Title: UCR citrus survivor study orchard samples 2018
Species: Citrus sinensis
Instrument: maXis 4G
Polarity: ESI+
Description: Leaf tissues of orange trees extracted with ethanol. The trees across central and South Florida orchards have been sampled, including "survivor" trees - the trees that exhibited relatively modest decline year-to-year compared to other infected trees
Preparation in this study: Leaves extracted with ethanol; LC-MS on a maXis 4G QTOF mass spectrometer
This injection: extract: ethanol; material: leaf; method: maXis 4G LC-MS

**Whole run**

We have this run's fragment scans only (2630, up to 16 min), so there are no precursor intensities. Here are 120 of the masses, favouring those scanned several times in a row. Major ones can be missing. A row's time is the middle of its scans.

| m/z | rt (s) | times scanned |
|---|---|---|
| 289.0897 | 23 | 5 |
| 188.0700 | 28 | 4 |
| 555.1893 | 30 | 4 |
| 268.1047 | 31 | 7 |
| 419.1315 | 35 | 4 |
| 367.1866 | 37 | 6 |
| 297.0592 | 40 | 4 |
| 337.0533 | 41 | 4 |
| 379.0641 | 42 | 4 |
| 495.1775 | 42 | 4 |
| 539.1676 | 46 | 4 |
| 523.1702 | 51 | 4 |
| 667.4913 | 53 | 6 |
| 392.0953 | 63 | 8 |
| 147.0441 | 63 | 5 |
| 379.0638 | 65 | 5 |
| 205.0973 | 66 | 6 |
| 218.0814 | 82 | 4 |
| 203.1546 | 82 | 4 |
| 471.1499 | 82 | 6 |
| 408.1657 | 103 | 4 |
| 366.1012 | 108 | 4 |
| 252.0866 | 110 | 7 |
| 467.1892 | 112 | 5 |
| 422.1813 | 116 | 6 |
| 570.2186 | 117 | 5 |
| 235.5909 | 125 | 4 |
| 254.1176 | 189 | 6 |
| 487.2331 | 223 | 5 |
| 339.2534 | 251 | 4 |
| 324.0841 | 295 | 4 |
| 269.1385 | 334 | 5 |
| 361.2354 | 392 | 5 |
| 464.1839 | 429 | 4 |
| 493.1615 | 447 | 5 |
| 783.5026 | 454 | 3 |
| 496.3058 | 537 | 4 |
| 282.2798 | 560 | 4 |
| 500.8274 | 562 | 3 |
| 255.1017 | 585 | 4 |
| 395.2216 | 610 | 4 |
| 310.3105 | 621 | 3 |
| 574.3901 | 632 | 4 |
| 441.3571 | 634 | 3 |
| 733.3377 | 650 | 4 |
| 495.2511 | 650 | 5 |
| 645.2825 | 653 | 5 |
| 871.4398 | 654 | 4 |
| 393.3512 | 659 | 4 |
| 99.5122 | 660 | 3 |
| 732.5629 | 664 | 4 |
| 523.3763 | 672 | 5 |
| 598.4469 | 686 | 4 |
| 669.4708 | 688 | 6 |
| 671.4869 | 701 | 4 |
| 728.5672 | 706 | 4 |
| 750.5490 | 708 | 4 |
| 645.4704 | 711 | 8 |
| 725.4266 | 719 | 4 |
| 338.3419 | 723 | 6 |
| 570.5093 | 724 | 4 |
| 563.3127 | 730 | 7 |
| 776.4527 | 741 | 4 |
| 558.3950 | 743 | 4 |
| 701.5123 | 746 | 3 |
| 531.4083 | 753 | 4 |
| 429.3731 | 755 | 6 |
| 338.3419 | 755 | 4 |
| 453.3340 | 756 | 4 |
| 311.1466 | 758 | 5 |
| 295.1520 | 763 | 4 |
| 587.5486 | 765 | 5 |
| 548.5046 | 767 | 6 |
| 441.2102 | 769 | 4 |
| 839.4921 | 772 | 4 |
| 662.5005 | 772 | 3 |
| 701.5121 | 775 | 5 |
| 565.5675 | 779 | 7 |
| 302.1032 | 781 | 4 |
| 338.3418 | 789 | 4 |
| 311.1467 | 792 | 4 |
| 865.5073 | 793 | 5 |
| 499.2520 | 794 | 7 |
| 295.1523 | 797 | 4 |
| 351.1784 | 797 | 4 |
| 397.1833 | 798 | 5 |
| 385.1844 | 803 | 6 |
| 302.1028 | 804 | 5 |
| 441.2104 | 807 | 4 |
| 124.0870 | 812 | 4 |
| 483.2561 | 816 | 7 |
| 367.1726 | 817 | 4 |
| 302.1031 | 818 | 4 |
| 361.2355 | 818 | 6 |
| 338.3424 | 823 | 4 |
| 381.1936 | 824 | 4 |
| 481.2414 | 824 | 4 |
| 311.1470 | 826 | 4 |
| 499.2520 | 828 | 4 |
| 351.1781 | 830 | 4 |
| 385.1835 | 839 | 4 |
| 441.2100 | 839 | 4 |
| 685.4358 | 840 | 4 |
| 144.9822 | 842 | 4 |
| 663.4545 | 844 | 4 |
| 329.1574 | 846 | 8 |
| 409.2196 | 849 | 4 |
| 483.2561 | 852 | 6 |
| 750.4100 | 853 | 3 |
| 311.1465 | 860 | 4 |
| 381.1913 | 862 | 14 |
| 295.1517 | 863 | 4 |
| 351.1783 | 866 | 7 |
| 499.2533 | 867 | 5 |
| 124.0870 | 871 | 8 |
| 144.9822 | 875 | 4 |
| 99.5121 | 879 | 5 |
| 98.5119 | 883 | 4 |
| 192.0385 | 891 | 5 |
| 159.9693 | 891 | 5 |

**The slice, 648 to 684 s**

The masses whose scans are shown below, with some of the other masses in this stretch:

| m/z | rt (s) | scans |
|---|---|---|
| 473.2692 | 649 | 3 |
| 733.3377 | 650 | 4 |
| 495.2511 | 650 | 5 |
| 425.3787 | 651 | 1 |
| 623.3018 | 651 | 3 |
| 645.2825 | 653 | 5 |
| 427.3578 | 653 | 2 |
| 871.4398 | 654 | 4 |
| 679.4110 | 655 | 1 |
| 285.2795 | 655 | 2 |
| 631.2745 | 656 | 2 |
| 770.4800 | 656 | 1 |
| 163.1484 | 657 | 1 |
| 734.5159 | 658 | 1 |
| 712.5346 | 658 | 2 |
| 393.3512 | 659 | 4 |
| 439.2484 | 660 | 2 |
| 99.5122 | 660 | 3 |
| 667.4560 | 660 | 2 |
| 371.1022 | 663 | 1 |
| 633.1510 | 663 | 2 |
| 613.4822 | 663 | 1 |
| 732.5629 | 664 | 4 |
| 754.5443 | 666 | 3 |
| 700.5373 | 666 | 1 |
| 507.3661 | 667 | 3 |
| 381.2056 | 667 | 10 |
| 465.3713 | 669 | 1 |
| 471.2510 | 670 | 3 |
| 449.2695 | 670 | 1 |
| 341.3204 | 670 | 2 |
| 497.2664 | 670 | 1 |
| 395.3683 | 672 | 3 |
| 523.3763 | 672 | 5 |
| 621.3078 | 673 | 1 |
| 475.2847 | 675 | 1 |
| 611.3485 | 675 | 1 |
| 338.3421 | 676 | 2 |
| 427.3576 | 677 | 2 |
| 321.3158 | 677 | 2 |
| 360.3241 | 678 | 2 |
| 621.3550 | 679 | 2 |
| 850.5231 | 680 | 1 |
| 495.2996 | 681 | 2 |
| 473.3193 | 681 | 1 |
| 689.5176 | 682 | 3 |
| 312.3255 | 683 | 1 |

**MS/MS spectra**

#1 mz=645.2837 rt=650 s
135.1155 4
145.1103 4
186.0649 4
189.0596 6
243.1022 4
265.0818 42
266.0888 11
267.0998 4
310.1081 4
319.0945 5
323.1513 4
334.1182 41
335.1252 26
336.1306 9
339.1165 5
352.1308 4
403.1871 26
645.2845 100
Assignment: Likely formula C39H42O7 ([M+Na]+, ion C39H42NaO7+). Confidence 0.88.
Peaks: 243.1022: C15H15O3+; 267.0998: C15H16NaO3+; 319.0945: C18H16NaO4+; 335.1252: C19H20NaO4+; 339.1165: C27H15+; 403.1871: C24H28NaO4+; 645.2845: C39H42NaO7+ precursor

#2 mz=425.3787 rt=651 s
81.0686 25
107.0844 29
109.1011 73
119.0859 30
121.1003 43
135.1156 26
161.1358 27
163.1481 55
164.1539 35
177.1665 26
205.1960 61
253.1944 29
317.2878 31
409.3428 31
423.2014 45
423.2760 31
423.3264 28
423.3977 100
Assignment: Tentative composition C30H49O+.

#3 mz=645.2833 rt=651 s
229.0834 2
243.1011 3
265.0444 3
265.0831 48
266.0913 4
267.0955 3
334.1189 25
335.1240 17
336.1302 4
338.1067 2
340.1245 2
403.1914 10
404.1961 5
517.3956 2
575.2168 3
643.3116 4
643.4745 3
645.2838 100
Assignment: Likely formula C39H42O7 ([M+Na]+, ion C39H42NaO7+). Confidence 0.89.
Peaks: 229.0834: C12H14NaO3+; 243.1011: C15H15O3+; 265.0831: C15H14NaO3+; 335.1240: C19H20NaO4+; 403.1914: C26H27O4+; 645.2838: C39H42NaO7+ precursor

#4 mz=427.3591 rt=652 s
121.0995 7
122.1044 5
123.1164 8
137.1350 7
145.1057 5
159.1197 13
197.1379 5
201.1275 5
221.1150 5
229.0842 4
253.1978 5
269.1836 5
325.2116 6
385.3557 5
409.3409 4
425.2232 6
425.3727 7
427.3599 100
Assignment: Low-mass fragments fit 123.1164 C9H15+. Formula: undetermined. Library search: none.

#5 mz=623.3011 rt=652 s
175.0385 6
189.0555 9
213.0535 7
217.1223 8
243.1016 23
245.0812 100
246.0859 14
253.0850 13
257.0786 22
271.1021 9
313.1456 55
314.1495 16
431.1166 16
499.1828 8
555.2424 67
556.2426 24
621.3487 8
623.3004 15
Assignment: Appears at about the same time as scan 1, and together they fit one molecule, C39H42O7, as [M+Na]+ there and [M+H]+ here. The ion is then C39H43O7+.

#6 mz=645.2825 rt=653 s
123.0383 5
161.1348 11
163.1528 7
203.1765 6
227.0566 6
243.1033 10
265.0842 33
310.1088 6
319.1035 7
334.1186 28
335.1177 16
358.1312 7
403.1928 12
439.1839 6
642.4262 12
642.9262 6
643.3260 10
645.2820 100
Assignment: Composition C39H42NaO7+; not identified further. This scan alone may not settle the call.

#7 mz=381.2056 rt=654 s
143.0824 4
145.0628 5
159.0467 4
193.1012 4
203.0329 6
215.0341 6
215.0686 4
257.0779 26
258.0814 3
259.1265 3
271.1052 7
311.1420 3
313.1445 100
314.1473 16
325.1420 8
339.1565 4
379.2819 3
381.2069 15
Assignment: Tentative composition C24H29O4+. Confidence 0.61.
Peaks: 193.1012: C15H13+; 203.0329: C11H7O4+; 215.0341: C12H7O4+; 313.1445: C19H21O4+ (C5H8 lost); 325.1420: C20H21O4+ (C4H8 lost); 381.2069: C24H29O4+ precursor

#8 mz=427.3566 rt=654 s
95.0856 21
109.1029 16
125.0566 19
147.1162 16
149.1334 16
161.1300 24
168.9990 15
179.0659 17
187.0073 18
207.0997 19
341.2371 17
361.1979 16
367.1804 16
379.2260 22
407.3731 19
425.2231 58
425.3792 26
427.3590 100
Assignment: Composition C29H47O2+; not identified further. This scan alone may not settle the call. Much of the strong signal is not assigned to this ion.

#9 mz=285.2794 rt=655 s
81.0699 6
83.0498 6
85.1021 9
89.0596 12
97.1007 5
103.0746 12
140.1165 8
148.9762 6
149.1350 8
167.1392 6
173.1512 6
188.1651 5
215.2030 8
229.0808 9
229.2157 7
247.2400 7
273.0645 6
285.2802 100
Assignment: Composition C18H37O2+; not identified further.

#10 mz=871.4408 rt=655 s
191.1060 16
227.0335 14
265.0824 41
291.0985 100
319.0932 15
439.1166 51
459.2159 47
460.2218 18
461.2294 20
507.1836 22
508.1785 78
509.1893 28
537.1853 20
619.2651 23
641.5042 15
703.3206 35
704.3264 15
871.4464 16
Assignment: Formula: undetermined. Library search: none.

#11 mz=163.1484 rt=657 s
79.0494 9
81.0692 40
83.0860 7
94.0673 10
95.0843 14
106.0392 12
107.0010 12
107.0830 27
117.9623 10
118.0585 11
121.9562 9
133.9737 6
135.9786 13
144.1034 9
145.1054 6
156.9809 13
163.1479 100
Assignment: Tentative composition C12H19+.

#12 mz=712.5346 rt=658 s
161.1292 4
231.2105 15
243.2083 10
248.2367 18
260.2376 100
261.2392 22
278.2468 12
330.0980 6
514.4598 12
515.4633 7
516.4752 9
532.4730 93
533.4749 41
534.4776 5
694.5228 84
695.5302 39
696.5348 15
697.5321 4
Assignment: A weak lead: HexCer 34:3;O3, C40H73NO9, [M+H]+. Confidence 0.57.
Peaks: 231.2105: C17H27+; 248.2367: C17H30N+; 260.2376: C18H30N+; 278.2468: C18H32NO+; 514.4598: C34H60NO2+; 515.4633: C38H59+; 532.4730: C34H62NO3+; 694.5228: C40H72NO8+ (H2O lost); 695.5302: C40H73NO8+•

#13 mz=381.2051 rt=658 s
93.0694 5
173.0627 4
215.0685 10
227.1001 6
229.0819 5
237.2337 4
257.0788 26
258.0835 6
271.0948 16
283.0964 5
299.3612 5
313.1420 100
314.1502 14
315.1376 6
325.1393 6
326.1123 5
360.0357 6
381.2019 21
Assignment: Likely formula C24H28O4 ([M+H]+, ion C24H29O4+). This scan alone may not settle the call. Confidence 0.71.
Peaks: 93.0694: C7H9+; 283.0964: C17H15O4+ (C7H14 lost); 313.1420: C19H21O4+ (C5H8 lost); 314.1502: C19H22O4+•; 315.1376: C22H19O2+; 381.2019: C24H29O4+ precursor

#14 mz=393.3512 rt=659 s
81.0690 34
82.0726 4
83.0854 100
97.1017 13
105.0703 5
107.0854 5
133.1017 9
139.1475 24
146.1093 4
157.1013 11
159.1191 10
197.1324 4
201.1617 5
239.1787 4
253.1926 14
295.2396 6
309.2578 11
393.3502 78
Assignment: Tentative composition C29H45+. This ion alone may not settle the call. Confidence 0.72.
Peaks: 81.0690: C6H9+; 83.0854: C6H11+; 97.1017: C7H13+; 105.0703: C8H9+; 107.0854: C8H11+; 133.1017: C10H13+; 139.1475: C10H19+; 157.1013: C12H13+; 197.1324: C15H17+; 239.1787: C18H23+; 309.2578: C23H33+ (C6H12 lost); 393.3502: C29H45+ precursor

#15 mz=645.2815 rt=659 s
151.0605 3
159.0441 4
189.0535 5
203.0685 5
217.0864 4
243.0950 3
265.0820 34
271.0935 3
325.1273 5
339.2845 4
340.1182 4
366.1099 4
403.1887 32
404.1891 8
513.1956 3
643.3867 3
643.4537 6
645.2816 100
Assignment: Composition C39H42NaO7+; not identified further. This scan alone may not settle the call.

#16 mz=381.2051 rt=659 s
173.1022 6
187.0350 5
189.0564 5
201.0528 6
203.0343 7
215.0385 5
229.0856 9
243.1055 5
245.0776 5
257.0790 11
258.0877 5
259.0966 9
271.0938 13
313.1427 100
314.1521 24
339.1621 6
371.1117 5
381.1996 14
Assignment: Likely formula C24H28O4 ([M+H]+, ion C24H29O4+). This scan alone may not settle the call. Confidence 0.71.
Peaks: 203.0343: C11H7O4+; 229.0856: C14H13O3+; 259.0966: C15H15O4+; 313.1427: C19H21O4+ (C5H8 lost); 314.1521: C19H22O4+•

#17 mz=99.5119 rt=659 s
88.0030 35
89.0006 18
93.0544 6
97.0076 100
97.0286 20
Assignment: Formula: undetermined. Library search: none.

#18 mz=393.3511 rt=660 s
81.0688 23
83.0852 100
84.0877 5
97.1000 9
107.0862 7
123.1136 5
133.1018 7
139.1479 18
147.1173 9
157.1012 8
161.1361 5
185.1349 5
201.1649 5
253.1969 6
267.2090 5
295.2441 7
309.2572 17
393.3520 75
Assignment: Tentative composition C29H45+. Confidence 0.68.
Peaks: 83.0852: C6H11+; 107.0862: C8H11+; 133.1018: C10H13+; 139.1479: C10H19+; 147.1173: C11H15+; 157.1012: C12H13+; 309.2572: C23H33+ (C6H12 lost); 393.3520: C29H45+ precursor
Structure candidates for C29H48O2 [M+H-2H2O]+, most likely first: 7alpha-Hydroxystigmasterol, CCC(C=CC(C)C1CCC2C3C(O)C=C4CC(O)CCC4(C)C3CCC12C)C(C)C (0.24); CCC(C=CC(C)C1CCC2C3CC=C4CC(O)CC(O)C4(C)C3CCC12C)C(C)C (0.11); CCC(C=CC(C)C1CCC2C3CC=C4CC(O)CCC4(C)C3(O)CCC12C)C(C)C (0.03); not listed (0.62)

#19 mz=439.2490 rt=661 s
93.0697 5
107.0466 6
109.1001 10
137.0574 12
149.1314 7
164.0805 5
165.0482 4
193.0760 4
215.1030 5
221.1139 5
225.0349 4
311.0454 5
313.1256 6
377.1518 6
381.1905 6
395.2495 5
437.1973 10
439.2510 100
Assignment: Low-mass fragments fit 93.0697 C7H9+. Formula: undetermined. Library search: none.

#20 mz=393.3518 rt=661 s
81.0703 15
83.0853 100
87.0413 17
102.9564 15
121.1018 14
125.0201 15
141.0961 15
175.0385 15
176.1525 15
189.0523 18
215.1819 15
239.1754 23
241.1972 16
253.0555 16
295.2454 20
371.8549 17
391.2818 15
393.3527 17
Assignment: Tentative composition C29H45+. This scan alone may not settle the call. Much of the strong signal is not assigned to this ion.

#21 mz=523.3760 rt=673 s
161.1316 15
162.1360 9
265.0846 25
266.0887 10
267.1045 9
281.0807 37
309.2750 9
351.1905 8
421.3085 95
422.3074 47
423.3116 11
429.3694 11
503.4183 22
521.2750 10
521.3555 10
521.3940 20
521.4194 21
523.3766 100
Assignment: Likely formula C32H52O4 ([M+Na]+, ion C32H52NaO4+).

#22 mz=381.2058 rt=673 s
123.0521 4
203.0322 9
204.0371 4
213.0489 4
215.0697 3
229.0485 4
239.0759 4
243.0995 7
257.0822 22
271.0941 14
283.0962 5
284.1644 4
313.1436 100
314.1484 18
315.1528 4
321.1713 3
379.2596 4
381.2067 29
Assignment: Tentative composition C24H29O4+. This scan alone may not settle the call. Confidence 0.81.
Peaks: 283.0962: C17H15O4+ (C7H14 lost); 313.1436: C19H21O4+ (C5H8 lost); 381.2067: C24H29O4+ precursor

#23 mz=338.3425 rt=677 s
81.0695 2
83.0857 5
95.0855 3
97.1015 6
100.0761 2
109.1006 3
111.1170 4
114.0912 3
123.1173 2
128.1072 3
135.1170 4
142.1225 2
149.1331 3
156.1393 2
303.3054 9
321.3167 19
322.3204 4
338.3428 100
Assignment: A weak lead: FA 22:1 amide, C22H43NO, [M+H]+. Confidence 0.51.
Peaks: 81.0695: C6H9+; 83.0857: C6H11+; 95.0855: C7H11+; 97.1015: C7H13+; 100.0761: C5H10NO+; 109.1006: C8H13+; 111.1170: C8H15+; 114.0912: C6H12NO+; 123.1173: C9H15+; 128.1072: C7H14NO+; 135.1170: C10H15+; 142.1225: C8H16NO+; 149.1331: C11H17+; 303.3054: C22H39+ (H2O + NH3 lost); 338.3428: C22H44NO+ precursor

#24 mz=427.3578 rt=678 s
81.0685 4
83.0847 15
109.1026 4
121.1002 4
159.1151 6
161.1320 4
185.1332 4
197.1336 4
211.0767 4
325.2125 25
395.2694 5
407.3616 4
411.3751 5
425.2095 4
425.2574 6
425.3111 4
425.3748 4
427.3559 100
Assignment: Tentative composition C29H47O2+.

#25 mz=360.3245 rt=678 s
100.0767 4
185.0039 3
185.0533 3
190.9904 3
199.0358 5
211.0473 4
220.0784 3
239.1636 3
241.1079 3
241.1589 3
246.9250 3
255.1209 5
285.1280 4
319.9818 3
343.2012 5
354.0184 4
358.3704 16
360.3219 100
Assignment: Appears at about the same time as scan 23, and together they fit one molecule, C22H43NO, as [M+H]+ there and [M+Na]+ here. The ion is then C22H43NNaO+.

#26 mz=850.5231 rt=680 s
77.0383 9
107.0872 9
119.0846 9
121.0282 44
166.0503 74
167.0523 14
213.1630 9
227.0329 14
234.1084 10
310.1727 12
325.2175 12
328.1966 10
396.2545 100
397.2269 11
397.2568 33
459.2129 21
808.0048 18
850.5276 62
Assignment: Low-mass fragments fit 77.0383 C6H5+. Formula: undetermined. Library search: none.

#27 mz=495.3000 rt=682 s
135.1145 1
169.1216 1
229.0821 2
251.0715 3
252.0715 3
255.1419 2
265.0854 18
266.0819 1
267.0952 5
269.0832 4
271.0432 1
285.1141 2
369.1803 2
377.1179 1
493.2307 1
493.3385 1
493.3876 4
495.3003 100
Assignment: Composition C29H45NaO3P+; not identified further. This ion alone may not settle the call.

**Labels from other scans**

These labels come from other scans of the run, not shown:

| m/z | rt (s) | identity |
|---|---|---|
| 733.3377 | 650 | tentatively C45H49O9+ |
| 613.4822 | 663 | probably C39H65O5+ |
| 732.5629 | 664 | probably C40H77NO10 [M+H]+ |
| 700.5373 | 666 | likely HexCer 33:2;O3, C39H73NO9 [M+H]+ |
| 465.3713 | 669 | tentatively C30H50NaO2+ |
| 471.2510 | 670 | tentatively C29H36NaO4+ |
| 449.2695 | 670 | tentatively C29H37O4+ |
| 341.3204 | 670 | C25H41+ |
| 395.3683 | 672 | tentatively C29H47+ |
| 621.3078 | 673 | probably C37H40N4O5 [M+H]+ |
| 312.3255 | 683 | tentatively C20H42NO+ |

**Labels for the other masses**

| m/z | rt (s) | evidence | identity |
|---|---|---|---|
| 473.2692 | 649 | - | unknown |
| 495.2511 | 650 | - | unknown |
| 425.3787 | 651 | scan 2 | tentatively C30H49O+ |
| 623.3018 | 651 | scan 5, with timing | probably [M+H]+ of the molecule that gives 645.2825 (C39H42O7) |
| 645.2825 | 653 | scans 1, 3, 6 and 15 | probably C39H42O7 [M+Na]+ |
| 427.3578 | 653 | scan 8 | probably C29H47O2+ (the spectrum may be mixed) |
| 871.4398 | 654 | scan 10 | unknown |
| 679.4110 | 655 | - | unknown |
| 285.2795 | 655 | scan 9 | probably C18H37O2+ |
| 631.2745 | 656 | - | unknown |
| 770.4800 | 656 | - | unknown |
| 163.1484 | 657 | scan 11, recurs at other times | tentatively C12H19+ (perhaps background, or a peak's tail) |
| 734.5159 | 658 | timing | probably [M+Na]+ of the molecule that gives 712.5346 (tentatively HexCer 34:3;O3) |
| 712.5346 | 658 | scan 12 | tentatively HexCer 34:3;O3, C40H73NO9 [M+H]+ |
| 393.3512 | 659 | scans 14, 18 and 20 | tentatively C29H45+ |
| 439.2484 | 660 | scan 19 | unknown |
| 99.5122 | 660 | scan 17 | unknown |
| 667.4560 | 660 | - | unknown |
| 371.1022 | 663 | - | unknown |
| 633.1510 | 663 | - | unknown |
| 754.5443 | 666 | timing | probably [M+Na]+ of the molecule that gives 732.5629 (C40H77NO10) |
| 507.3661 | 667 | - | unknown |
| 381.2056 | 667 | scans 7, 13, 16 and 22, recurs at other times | probably C24H28O4 [M+H]+ (perhaps background, or a peak's tail) |
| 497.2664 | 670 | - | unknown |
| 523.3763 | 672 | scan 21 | probably C32H52O4 [M+Na]+ |
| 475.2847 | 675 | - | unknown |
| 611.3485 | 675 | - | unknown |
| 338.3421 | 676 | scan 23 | tentatively FA 22:1 amide, C22H43NO [M+H]+, usually a lab contaminant |
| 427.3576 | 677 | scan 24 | tentatively C29H47O2+ |
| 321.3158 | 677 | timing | probably [M+H-NH3]+ of the molecule that gives 338.3421 (tentatively FA 22:1 amide), usually a lab contaminant |
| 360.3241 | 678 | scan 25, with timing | probably [M+Na]+ of the molecule that gives 338.3421 (tentatively FA 22:1 amide), usually a lab contaminant |
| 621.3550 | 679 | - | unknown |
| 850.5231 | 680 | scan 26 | unknown |
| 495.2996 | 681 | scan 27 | probably C29H45NaO3P+ |
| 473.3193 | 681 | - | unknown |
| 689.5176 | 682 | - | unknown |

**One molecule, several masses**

- At 653 s, 2 masses probably come from one molecule, C39H42O7: 645.2825 [M+Na]+ and 623.3018 [M+H]+.
- At 658 s, 2 masses probably come from one molecule, tentatively HexCer 34:3;O3 (C40H73NO9): 712.5346 [M+H]+ and 734.5159 [M+Na]+.
- At 664 s, 2 masses probably come from one molecule, C40H77NO10: 732.5629 [M+H]+ and 754.5443 [M+Na]+.
- At 676 s, 3 masses probably come from one molecule, tentatively FA 22:1 amide (C22H43NO), usually a lab contaminant: 338.3421 [M+H]+, 360.3241 [M+Na]+ and 321.3158 [M+H-NH3]+.